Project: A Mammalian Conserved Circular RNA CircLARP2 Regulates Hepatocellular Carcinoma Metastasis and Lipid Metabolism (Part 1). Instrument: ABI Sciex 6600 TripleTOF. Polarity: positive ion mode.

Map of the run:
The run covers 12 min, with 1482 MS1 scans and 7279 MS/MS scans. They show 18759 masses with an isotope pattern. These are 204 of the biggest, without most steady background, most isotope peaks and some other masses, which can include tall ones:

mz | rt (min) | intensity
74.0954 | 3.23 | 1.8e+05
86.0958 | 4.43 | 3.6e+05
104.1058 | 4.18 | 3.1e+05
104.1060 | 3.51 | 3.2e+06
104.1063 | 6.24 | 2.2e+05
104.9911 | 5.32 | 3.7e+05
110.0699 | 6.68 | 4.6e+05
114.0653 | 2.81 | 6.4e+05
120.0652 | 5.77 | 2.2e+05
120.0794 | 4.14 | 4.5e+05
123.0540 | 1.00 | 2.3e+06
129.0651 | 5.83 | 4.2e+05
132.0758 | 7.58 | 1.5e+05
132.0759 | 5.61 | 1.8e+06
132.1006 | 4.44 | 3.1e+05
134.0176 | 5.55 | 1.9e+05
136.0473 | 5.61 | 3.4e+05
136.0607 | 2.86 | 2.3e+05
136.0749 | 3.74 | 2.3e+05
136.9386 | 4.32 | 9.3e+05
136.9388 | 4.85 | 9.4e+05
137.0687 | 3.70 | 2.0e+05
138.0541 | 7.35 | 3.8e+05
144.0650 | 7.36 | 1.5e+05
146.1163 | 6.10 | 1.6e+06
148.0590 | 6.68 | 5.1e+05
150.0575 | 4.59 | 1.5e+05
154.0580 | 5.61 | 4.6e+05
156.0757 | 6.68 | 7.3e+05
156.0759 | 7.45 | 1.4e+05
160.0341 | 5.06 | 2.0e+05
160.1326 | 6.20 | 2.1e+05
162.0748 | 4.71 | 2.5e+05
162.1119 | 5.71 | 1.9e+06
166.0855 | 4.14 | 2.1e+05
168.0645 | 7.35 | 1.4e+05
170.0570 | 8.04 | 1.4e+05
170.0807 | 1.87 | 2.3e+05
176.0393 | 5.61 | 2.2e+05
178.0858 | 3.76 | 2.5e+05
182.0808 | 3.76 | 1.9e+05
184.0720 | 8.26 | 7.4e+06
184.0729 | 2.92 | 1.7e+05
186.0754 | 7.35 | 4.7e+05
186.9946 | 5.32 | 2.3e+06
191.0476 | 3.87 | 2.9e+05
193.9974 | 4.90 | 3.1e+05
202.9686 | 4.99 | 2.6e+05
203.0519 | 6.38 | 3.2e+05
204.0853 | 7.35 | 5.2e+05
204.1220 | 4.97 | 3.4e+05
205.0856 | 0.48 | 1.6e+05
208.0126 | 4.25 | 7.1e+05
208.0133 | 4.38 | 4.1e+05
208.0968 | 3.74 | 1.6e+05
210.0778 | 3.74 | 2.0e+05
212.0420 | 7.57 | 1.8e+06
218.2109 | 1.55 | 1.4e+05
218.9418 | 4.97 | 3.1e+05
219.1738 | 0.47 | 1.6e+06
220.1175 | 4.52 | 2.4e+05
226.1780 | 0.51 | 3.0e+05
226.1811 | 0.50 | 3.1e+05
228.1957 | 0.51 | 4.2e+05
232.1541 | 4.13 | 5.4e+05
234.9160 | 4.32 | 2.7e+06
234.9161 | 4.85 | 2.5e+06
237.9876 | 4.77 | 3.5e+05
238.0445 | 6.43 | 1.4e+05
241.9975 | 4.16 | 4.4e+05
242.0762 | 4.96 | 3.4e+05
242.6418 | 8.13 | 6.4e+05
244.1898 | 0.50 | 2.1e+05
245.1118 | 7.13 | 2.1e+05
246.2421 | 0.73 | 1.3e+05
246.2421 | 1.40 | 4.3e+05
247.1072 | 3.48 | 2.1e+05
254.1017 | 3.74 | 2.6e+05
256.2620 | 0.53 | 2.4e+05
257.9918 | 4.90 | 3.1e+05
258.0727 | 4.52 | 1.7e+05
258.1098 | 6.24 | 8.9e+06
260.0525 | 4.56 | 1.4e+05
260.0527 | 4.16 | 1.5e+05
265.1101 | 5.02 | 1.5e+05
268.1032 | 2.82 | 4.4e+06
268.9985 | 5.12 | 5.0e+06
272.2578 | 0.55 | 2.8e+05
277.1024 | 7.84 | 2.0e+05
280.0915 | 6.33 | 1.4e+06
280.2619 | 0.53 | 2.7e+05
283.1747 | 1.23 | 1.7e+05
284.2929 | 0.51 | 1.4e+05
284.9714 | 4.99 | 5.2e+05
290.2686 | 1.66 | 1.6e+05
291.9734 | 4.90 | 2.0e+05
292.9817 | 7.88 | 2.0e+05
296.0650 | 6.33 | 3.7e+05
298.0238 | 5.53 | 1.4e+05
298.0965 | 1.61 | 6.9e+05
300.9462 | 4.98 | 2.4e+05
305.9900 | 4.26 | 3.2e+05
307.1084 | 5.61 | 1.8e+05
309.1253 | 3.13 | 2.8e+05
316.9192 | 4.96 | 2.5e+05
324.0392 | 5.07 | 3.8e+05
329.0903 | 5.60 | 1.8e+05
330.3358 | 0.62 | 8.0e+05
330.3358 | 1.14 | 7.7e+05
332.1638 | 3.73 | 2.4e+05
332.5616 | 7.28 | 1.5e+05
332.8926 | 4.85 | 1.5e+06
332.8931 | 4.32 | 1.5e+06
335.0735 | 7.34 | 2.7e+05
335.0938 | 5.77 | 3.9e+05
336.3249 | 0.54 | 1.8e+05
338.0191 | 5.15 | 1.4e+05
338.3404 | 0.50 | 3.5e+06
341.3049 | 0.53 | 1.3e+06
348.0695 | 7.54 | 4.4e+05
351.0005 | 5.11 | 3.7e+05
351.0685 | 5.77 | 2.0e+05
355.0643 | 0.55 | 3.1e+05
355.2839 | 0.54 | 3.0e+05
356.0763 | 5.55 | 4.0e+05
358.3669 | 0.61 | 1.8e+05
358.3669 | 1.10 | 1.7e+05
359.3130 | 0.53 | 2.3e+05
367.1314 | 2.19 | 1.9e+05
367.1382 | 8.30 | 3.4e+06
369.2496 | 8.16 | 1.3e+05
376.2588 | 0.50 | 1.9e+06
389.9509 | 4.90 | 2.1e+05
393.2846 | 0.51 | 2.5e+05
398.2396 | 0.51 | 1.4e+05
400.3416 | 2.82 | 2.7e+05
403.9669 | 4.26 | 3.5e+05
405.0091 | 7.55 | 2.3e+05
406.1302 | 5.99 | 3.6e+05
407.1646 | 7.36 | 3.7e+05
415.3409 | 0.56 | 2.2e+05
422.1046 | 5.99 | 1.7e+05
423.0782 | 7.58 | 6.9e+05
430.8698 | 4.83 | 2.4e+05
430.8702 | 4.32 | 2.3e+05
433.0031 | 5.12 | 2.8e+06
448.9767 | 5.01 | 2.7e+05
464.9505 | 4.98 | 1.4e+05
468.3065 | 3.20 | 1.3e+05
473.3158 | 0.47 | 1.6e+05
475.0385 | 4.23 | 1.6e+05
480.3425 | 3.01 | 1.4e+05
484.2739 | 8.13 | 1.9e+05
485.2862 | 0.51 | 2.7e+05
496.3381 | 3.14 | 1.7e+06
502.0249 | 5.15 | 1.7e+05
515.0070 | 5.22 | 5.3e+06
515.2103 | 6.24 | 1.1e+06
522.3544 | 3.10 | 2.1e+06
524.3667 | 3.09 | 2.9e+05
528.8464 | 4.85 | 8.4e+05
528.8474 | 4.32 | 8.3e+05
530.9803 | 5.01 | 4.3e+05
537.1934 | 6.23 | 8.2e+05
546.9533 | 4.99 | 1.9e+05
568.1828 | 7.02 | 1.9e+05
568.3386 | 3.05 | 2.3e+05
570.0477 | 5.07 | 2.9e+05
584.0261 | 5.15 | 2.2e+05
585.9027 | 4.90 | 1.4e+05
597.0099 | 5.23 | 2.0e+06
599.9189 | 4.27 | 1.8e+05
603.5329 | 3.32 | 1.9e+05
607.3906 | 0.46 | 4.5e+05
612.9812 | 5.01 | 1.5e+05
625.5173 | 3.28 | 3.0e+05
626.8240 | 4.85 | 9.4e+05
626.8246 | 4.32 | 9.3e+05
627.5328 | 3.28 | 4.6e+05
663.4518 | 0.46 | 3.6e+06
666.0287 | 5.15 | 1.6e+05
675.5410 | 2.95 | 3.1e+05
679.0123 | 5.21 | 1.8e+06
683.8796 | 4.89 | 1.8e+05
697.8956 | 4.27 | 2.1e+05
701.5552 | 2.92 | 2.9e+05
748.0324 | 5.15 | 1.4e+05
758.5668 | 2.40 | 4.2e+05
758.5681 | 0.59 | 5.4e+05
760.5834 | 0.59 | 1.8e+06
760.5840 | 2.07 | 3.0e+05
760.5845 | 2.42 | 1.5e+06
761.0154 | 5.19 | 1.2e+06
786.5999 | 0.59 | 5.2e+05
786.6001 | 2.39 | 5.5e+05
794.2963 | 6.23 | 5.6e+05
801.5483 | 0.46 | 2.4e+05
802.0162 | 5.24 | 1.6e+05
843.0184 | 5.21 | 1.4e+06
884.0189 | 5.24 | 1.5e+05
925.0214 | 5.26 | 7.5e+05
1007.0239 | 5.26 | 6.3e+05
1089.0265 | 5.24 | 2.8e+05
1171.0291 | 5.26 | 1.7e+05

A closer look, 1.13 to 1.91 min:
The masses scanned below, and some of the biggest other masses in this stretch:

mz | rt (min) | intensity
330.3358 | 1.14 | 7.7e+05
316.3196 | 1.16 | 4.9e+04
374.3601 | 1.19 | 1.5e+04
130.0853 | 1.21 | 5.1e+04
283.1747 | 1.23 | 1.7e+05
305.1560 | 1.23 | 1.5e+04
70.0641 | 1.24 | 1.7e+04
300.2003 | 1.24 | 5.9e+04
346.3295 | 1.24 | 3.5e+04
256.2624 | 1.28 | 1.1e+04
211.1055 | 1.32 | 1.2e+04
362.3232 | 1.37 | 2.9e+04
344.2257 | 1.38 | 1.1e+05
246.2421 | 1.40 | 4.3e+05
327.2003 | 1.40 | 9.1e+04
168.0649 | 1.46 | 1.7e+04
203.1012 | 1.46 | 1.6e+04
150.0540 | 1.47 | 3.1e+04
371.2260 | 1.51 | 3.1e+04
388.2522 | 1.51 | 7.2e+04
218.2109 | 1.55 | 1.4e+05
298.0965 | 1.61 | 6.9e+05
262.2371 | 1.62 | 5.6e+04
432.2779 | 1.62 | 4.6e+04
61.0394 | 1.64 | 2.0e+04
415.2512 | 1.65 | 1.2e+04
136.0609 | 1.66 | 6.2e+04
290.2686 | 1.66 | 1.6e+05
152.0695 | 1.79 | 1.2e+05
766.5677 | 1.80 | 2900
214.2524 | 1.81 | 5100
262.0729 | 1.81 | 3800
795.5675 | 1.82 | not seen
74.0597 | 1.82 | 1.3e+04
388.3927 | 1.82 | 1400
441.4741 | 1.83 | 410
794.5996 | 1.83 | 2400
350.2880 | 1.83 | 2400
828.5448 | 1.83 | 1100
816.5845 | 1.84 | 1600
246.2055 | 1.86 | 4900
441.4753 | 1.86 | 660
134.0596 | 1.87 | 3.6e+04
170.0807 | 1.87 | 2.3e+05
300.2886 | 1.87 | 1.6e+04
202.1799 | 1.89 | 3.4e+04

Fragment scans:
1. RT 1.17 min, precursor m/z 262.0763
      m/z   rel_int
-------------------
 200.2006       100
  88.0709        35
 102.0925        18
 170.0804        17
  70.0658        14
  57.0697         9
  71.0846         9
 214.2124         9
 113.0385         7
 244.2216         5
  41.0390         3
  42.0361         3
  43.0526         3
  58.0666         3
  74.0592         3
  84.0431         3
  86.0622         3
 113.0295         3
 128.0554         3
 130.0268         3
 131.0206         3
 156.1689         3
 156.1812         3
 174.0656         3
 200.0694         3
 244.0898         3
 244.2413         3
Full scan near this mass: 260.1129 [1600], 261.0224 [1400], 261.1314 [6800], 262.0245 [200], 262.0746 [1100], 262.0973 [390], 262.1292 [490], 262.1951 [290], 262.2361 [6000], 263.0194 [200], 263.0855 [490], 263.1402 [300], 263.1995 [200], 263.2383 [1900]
Fragments with one fitting formula: 113.0385 C9H5+, 102.0925 C5H12NO+, 70.0658 C4H8N+, 57.0697 C4H9+. Formula: undetermined. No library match. The spectrum may be mixed.

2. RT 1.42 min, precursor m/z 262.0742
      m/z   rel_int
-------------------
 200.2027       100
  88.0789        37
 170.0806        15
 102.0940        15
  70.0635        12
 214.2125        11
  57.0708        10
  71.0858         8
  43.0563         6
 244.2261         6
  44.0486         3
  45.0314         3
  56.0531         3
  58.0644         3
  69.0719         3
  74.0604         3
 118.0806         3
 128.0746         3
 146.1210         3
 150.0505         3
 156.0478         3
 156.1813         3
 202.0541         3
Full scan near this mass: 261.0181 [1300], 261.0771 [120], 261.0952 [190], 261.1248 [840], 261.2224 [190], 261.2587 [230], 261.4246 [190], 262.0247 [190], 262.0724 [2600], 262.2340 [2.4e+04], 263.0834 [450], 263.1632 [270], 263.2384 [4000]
Fragments with one fitting formula: 71.0858 C5H11+, 57.0708 C4H9+. Formula: undetermined. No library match. The spectrum may be mixed.

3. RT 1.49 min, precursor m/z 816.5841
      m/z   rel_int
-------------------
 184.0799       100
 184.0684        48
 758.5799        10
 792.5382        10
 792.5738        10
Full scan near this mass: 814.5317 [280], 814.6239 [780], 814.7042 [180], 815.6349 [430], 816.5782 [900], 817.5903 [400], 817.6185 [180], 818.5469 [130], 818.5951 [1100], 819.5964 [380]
Best ion formula, uncertain: C46H84NNaO7P+. This ion alone may not settle the call.

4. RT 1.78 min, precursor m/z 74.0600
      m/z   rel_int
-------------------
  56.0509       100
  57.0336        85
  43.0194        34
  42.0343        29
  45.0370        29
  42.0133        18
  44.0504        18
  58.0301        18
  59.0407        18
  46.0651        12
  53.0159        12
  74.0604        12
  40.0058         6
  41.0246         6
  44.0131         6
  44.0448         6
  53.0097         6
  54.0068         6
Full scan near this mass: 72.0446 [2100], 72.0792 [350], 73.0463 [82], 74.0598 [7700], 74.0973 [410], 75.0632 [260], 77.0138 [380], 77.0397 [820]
Likely formula C3H7NO ([M+H]+, ion C3H8NO+). Estimated probability 0.97.
Assigned peaks:
  42.0343: C2H4N+ (CH4O lost)
  44.0131: CH2NO+ (C2H6 lost)
  44.0504: C2H6N+ (CH2O lost)
  46.0651: C2H8N+ (CO lost)
  56.0509: C3H6N+ (H2O lost)
  57.0336: C3H5O+ (NH3 lost)
  58.0301: C2H4NO+ (CH4 lost)
  74.0604: C3H8NO+ precursor
Chance of each structure for C3H7NO [M+H]+:
  Propanamide, CCC(N)=O (0.11)
  Dimethylformamide, CN(C)C=O (0.08)
  N-Methylacetamide, CNC(C)=O (0.06)
  Aminoacetone, CC(=O)CN (0.05)
  none of these (0.70)

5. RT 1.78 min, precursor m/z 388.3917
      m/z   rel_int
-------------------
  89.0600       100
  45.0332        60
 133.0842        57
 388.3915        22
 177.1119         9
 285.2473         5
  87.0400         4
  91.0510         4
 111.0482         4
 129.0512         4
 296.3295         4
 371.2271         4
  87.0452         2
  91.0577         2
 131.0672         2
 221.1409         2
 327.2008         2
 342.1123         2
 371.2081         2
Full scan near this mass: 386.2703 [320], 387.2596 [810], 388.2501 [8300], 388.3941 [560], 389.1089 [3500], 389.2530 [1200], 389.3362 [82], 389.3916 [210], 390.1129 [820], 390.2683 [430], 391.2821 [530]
Best ion formula, uncertain: C27H50N+. Much of the strong signal is not assigned to this ion. The spectrum may be mixed.

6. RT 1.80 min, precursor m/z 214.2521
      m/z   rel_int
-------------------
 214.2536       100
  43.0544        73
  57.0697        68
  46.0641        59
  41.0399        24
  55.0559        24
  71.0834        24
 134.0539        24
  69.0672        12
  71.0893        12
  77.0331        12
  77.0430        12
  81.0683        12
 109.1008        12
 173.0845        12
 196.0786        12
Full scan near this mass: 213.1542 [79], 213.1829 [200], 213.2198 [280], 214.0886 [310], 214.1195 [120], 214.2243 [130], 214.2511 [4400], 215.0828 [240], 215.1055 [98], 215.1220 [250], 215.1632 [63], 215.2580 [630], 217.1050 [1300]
[M+H]+ of C14H31N; a weak lead is N,N-Dimethyldodecylamine, CCCCCCCCCCCCN(C)C or something close to it. Estimated probability 0.62. Class: Organonitrogen compounds.
Assigned peaks:
  41.0399: C3H5+
  43.0544: C3H7+ (C11H25N lost)
  46.0641: C2H8N+ (C12H24 lost)
  57.0697: C4H9+ (C10H23N lost)
  214.2536: C14H32N+ precursor

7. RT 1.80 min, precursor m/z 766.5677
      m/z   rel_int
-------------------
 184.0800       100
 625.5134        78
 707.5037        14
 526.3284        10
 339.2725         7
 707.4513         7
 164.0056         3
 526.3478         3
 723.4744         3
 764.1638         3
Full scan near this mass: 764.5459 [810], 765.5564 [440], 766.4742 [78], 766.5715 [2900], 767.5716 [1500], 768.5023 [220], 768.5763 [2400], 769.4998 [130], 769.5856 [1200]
Ion formula C44H81NO7P+; adduct and structure open. Estimated probability 0.94. Class: Glycerophospholipids. This scan alone may not settle the call.
Assigned peaks:
  526.3284: C28H49NO6P+
  707.5037: C41H72O7P+ (C3H9N lost)

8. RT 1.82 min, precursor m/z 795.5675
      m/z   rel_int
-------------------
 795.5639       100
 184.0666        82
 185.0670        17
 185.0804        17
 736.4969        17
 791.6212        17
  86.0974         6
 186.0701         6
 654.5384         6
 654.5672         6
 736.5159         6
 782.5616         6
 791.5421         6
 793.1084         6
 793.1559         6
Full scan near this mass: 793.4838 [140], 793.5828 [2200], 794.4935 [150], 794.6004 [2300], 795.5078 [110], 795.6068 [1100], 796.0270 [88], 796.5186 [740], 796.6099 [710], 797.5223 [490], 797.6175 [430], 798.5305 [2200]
Precursor loses C3H9N to 736.4969. Fragments with one fitting formula: 86.0974 C5H12N+. Formula: undetermined. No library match.

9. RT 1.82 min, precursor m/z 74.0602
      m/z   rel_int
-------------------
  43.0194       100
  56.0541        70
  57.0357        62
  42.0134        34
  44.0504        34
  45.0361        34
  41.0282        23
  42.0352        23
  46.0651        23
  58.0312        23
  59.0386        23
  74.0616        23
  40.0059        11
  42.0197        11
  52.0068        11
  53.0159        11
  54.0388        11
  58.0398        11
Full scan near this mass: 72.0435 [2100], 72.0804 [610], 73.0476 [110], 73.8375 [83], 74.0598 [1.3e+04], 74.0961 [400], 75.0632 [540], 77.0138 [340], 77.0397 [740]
Likely formula C3H7NO ([M+H]+, ion C3H8NO+). Much of the strong signal is not assigned to this ion.

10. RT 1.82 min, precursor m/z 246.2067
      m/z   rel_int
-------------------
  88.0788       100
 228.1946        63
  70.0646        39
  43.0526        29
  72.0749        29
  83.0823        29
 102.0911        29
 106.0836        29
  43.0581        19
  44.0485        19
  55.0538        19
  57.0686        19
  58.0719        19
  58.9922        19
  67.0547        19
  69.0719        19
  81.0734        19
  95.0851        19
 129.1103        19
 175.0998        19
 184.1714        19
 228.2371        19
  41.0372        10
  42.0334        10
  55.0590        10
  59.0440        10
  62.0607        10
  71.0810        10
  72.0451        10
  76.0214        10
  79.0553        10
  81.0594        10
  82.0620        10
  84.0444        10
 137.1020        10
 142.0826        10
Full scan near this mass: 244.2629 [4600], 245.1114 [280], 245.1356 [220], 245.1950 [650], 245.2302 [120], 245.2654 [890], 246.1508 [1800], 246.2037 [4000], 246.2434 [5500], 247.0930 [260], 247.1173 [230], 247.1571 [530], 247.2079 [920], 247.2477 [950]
Best ion formula, uncertain: C13H28NO3+. This scan alone may not settle the call. The spectrum may be mixed.

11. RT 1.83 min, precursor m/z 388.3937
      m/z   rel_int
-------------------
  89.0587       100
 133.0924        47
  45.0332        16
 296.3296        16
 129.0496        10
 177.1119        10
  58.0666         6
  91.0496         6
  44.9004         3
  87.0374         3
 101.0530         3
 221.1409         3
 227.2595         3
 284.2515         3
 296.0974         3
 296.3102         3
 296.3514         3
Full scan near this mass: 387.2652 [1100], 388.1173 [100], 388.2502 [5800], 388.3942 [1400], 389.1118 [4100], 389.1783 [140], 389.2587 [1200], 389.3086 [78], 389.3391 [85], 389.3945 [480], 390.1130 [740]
Fragments with one fitting formula: 89.0587 C4H9O2+, 45.0332 C2H5O+. Formula: undetermined. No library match. The spectrum may be mixed.

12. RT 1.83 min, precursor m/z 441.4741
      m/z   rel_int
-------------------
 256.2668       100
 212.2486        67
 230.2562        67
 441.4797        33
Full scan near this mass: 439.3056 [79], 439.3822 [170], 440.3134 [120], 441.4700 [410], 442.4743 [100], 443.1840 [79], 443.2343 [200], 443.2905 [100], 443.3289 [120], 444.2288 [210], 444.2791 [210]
Ion formula C28H61N2O+; adduct and structure open. This scan alone may not settle the call. Much of the strong signal is not assigned to this ion.

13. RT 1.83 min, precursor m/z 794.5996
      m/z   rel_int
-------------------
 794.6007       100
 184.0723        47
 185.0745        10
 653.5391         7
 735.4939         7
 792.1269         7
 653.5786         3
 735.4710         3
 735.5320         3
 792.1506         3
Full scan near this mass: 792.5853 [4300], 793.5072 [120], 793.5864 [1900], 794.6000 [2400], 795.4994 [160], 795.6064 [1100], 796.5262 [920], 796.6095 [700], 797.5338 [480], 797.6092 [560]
Ion formula C46H85NO7P+; adduct and structure open. Estimated probability 0.95. Class: Glycerophospholipids. This scan alone may not settle the call.
Assigned peaks:
  184.0723: C5H15NO4P+
  735.5320: C43H76O7P+ (C3H9N lost)
  794.6007: C46H85NO7P+ precursor

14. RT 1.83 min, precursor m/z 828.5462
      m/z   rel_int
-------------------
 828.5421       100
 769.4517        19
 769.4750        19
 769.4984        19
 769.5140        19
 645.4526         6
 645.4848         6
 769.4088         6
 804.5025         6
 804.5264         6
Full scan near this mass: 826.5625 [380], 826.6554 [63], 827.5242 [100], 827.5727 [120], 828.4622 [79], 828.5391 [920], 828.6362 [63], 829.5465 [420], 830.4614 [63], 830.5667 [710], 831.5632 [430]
Best ion formula, uncertain: C46H80NNaO8P+. Estimated probability 0.78. Class: Glycerophospholipids. This ion alone may not settle the call.
Assigned peaks:
  769.4750: C43H71NaO8P+ (C3H9N lost)
  828.5421: C46H80NNaO8P+ precursor

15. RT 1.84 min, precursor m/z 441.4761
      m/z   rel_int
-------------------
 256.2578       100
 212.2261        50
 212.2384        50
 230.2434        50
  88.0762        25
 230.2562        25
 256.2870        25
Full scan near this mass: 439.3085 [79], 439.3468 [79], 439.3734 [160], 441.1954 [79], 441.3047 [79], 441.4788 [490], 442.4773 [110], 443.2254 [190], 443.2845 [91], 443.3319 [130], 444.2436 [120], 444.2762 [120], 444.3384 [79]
Ion formula C28H61N2O+; adduct and structure open. This scan alone may not settle the call.

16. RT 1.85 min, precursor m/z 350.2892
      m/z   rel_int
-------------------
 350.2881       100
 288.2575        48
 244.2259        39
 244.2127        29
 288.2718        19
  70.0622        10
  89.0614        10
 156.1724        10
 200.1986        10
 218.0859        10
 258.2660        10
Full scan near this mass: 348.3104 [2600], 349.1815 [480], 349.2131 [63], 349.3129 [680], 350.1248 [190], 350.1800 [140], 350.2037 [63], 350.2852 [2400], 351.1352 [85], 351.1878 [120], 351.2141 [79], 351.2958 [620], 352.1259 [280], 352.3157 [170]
Formula: undetermined. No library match.

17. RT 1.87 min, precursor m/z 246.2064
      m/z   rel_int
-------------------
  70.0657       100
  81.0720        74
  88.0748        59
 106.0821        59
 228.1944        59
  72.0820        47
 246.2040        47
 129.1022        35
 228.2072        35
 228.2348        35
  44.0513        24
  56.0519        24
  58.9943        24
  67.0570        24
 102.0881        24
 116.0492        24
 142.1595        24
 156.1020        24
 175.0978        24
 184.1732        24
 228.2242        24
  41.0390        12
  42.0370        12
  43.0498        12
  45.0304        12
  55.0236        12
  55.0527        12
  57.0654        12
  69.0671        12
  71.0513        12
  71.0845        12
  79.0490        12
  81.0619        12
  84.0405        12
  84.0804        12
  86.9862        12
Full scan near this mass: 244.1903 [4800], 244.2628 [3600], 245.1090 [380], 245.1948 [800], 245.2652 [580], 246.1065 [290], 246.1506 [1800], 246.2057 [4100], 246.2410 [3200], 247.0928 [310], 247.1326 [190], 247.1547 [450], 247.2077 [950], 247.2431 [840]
Best ion formula, uncertain: C13H28NO3+. Much of the strong signal is not assigned to this ion. The spectrum may be mixed.

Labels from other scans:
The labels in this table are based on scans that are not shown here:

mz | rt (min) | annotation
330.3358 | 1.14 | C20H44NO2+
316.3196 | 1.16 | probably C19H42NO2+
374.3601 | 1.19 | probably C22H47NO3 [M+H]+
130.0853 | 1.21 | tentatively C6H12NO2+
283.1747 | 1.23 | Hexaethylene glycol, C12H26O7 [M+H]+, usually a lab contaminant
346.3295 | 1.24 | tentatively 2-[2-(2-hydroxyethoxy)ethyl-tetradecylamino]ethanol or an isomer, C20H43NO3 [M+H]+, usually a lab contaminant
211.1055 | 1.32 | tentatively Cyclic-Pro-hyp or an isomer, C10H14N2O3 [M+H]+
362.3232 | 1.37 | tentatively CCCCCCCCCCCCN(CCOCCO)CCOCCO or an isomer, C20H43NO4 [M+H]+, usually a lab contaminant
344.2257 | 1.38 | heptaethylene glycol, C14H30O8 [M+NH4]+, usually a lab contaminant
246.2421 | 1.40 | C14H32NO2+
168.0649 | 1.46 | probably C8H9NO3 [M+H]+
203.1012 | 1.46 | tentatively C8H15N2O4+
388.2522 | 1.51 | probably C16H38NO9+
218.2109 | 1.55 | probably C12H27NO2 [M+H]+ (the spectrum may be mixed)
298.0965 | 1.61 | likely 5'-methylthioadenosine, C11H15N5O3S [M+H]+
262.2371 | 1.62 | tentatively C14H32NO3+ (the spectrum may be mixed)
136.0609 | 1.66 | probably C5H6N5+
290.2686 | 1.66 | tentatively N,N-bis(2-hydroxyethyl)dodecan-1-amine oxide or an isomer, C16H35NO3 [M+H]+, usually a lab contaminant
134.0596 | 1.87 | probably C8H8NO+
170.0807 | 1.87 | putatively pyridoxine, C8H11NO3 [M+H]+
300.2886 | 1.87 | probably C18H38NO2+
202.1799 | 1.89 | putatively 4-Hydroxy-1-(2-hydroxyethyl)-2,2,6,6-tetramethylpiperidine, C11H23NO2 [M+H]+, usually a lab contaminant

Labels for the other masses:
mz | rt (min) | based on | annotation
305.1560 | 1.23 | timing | probably [M+Na]+ of the molecule that gives 283.1747 (Hexaethylene glycol), usually a lab contaminant
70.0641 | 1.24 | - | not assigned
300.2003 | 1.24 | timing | probably [M+NH4]+ of the molecule that gives 283.1747 (Hexaethylene glycol), usually a lab contaminant
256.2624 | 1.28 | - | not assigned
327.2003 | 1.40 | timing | probably [M+H]+ of the molecule that gives 344.2257 (heptaethylene glycol), usually a lab contaminant
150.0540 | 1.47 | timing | probably [M+H-H2O]+ of the molecule that gives 168.0649 (C8H9NO3)
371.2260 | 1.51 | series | likely an ethoxylated polymer, one of a series with steps of C2H4O
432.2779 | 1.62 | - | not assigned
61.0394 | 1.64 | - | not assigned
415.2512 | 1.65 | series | likely an ethoxylated polymer, one of a series with steps of C2H4O
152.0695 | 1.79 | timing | probably [M+H-H2O]+ of the molecule that gives 170.0807 (putatively pyridoxine)
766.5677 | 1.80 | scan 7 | probably C44H81NO7P+
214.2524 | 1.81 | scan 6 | tentatively N,N-Dimethyldodecylamine or an isomer, C14H31N [M+H]+, usually a lab contaminant
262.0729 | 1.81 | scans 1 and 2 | not assigned
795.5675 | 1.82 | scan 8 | not assigned
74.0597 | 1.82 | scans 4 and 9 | probably C3H7NO [M+H]+
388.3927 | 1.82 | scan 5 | tentatively C27H50N+ (the spectrum may be mixed)
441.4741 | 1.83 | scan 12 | probably C28H61N2O+ (the spectrum may be mixed)
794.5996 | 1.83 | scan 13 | probably C46H85NO7P+
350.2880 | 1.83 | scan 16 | not assigned
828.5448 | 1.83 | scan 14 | tentatively C46H80NNaO8P+
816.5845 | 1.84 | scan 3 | tentatively C46H84NNaO7P+
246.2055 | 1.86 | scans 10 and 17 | tentatively C13H28NO3+ (the spectrum may be mixed)
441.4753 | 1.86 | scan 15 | probably C28H61N2O+

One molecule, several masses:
- At 1.23 min, 3 masses probably come from one molecule, Hexaethylene glycol (C12H26O7), usually a lab contaminant: 283.1747 [M+H]+, 305.1560 [M+Na]+ and 300.2003 [M+NH4]+.
- At 1.38 min, 2 masses probably come from one molecule, heptaethylene glycol (C14H30O8), usually a lab contaminant: 344.2257 [M+NH4]+ and 327.2003 [M+H]+.
- At 1.46 min, 2 masses probably come from one molecule, C8H9NO3: 168.0649 [M+H]+ and 150.0540 [M+H-H2O]+.
- At 1.87 min, 2 masses probably come from one molecule, putatively pyridoxine (C8H11NO3): 170.0807 [M+H]+ and 152.0695 [M+H-H2O]+.